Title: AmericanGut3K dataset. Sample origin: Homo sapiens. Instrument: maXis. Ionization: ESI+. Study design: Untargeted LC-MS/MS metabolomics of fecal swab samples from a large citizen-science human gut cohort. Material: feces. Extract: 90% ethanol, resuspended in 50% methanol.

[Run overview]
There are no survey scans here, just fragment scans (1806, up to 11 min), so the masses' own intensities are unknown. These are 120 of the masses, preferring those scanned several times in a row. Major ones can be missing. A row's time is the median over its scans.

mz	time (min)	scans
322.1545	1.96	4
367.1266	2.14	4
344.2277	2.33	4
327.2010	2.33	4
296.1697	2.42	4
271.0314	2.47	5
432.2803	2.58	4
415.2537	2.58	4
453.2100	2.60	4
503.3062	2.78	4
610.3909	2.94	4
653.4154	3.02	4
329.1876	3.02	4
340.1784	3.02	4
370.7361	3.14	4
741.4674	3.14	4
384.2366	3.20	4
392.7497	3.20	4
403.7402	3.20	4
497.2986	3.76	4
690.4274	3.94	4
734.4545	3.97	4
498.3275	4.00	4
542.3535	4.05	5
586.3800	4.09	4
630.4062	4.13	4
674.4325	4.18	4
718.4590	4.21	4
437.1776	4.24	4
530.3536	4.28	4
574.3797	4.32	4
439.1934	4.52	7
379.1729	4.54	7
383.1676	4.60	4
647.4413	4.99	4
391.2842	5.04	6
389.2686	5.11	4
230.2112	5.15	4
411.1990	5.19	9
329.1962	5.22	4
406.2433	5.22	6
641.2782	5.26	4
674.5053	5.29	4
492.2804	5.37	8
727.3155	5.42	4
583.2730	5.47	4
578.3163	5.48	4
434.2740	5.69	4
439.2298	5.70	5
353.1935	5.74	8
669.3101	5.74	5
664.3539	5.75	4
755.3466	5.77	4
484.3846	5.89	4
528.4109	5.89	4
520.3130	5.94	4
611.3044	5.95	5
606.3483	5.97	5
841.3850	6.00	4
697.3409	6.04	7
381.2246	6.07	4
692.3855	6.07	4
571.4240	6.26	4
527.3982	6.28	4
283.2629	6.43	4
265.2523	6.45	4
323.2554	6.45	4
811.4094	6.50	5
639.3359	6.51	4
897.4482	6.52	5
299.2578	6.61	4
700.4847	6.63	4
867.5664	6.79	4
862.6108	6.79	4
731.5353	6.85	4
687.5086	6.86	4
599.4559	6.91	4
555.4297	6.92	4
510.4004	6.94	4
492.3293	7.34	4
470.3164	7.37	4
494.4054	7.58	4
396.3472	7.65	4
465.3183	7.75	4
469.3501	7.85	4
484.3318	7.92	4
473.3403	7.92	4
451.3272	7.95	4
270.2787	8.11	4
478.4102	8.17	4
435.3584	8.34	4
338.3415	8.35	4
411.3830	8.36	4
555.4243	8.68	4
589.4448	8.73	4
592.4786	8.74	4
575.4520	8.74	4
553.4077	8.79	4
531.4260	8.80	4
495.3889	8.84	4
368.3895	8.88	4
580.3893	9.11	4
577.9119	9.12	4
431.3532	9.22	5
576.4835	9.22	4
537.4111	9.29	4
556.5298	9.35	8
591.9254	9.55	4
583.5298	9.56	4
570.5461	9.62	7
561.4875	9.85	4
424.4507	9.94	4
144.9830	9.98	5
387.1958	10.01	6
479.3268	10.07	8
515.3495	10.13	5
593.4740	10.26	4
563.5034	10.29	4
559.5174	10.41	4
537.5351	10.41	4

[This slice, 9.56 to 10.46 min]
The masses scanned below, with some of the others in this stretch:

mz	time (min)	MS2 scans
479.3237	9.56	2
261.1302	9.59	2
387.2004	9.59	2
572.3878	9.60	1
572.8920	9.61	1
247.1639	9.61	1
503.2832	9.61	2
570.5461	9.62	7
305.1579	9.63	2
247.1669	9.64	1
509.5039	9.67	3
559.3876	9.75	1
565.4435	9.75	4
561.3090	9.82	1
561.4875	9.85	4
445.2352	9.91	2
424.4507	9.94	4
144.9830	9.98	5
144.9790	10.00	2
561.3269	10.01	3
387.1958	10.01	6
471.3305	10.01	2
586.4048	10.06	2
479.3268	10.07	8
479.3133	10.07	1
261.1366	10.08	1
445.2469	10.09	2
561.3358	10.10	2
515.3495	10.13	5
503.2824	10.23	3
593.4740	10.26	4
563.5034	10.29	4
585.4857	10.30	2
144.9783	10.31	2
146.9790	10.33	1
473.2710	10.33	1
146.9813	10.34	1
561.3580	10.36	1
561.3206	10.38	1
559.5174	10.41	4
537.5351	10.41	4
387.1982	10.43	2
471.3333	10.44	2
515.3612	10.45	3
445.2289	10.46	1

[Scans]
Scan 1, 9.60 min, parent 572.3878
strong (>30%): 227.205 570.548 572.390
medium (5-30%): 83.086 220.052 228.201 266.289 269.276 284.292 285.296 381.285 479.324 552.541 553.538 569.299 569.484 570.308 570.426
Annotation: Fragments with one fitting formula: 83.086 C6H11+. No formula scored well. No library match.

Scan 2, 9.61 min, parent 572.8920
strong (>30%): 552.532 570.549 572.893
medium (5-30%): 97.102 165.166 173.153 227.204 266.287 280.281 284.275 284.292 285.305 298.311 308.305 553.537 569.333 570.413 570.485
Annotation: No formula scored well. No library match.

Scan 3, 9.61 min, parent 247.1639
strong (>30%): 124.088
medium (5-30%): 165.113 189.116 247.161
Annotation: Best ion formula, uncertain: C11H23N2O4+. A better scan would help confirm this.

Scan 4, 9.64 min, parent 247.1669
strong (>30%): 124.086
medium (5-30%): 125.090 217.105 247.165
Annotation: Ion formula C12H19N6+; adduct and structure open. A better scan would help confirm this.
Fragment ions:
124.086 C6H10N3+
247.165 C12H19N6+ precursor

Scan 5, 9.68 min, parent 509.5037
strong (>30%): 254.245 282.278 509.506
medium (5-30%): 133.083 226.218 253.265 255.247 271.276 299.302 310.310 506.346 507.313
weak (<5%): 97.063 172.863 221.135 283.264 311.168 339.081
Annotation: Best ion formula, uncertain: C32H65N2O2+. A better scan would help confirm this.

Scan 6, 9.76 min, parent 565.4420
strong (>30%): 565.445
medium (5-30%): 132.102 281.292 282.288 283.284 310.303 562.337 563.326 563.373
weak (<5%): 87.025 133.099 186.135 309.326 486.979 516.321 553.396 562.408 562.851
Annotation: Best ion formula, uncertain: C32H62NaO6+. Another ion of the same compound would help confirm this.

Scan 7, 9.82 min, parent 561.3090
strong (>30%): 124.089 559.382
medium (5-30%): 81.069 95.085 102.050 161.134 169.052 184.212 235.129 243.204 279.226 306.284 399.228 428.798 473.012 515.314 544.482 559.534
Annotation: Fragments with one fitting formula: 95.085 C7H11+, 81.069 C6H9+. No formula scored well. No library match.

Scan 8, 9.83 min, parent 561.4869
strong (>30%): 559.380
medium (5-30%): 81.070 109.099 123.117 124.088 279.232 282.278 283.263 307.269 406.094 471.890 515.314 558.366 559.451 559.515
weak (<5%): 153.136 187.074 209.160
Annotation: Ion formula C36H65O4+; adduct and structure open. A better scan would help confirm this.

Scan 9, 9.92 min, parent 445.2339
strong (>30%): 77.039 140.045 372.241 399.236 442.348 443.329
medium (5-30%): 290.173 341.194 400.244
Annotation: Fragments with one fitting formula: 140.045 C5H6N3O2+, 77.039 C6H5+. No formula scored well. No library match.

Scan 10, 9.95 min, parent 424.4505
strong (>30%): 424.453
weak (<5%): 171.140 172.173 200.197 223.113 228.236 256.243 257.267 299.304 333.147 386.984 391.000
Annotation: Ion formula C28H58NO+; adduct and structure open. A better scan would help confirm this.

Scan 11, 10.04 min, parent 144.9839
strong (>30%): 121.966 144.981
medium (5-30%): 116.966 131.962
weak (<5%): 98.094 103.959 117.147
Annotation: Best ion formula, uncertain: C5H2N2NaS+. A better scan would help confirm this. Much of the strong signal is not assigned to this ion.

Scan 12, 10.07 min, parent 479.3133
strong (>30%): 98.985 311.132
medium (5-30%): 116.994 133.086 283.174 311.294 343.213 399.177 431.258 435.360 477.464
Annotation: Best ion formula, uncertain: C24H48O7P+.
Fragment ions:
98.985 H4O4P+
311.294 C20H39O2+
431.258 C22H40O6P+
Ranked candidates for C24H47O7P [M+H]+:
bis(2-ethylhexyl) 2-diethoxyphosphorylbutanedioate, CCCCC(CC)COC(=O)CC(C(=O)OCC(CC)CCCC)P(=O)(OCC)OCC (11%)
other (89%)

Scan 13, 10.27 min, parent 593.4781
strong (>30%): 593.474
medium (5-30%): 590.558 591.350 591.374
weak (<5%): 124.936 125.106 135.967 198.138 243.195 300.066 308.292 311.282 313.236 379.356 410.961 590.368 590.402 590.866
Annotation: Best ion formula, uncertain: C36H65O6+. A better scan would help confirm this.

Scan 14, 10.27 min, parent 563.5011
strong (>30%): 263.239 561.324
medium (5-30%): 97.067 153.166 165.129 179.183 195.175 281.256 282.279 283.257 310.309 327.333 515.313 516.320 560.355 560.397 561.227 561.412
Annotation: Best ion formula, uncertain: C36H67O4+. A better scan would help confirm this. Much of the strong signal is not assigned to this ion.

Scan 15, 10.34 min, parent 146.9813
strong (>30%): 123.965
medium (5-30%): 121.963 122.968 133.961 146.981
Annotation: Likely inorganic or metal-containing ion.

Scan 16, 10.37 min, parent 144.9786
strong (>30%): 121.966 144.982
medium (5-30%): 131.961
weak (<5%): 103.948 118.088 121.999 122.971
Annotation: Likely inorganic or metal-containing ion.

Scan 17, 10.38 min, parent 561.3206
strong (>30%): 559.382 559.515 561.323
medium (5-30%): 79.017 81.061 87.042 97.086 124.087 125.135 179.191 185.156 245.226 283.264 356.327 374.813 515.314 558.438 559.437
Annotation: Losses from the precursor: CH2O2 to 515.314. Fragments with one fitting formula: 79.017 C5H3O+. No formula scored well. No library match.

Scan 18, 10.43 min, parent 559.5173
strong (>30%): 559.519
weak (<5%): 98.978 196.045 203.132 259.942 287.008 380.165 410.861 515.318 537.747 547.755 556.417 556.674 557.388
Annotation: Best ion formula, uncertain: C34H68N2NaO2+. Another ion of the same compound would help confirm this.

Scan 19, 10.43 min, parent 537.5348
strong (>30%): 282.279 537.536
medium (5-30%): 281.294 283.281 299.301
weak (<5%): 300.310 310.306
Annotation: C34H69N2O2+; most likely C34H68N2O2 as [M+H]+. No structure assigned. A better scan would help confirm this.
Fragment ions:
281.294 C18H37N2+
282.279 C18H36NO+
537.536 C34H69N2O2+ precursor
Ranked candidates for C34H68N2O2 [M+H]+:
N-[2-(hexadecanoylamino)ethyl]hexadecanamide, CCCCCCCCCCCCCCCC(=O)NCCNC(=O)CCCCCCCCCCCCCCC (45%)
other (55%)

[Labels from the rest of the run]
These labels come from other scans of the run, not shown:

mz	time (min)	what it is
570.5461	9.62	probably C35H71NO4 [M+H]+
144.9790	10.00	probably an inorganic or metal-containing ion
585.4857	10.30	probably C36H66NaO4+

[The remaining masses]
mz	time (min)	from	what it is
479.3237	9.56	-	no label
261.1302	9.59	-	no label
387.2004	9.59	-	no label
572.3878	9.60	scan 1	no label
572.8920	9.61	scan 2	no label
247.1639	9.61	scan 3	tentatively C11H23N2O4+
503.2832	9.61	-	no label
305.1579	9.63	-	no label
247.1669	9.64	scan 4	probably C12H19N6+
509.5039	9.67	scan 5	tentatively C32H65N2O2+
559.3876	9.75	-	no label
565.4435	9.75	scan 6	tentatively C32H62NaO6+
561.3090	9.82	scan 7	no label
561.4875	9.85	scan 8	probably C36H65O4+
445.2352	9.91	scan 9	no label
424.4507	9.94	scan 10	probably C28H58NO+
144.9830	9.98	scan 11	tentatively C5H2N2NaS+ (the spectrum may be mixed)
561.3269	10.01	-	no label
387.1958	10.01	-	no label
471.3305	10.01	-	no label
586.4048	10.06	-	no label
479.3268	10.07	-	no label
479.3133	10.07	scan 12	tentatively C24H48O7P+
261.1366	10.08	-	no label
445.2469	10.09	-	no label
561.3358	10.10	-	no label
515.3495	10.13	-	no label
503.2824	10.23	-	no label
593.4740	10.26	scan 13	tentatively C36H65O6+
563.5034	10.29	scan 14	tentatively C36H67O4+ (the spectrum may be mixed)
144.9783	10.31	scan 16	probably an inorganic or metal-containing ion
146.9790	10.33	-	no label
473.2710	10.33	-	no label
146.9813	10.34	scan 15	probably an inorganic or metal-containing ion
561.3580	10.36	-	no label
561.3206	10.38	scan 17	no label
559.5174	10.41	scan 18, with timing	probably [M+Na]+ of the molecule that gives 537.5351 (C34H68N2O2)
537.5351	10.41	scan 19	probably C34H68N2O2 [M+H]+
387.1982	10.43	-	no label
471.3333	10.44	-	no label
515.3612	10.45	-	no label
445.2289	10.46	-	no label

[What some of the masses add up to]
- At 10.41 min, 2 masses probably come from one molecule, C34H68N2O2: 537.5351 [M+H]+ and 559.5174 [M+Na]+.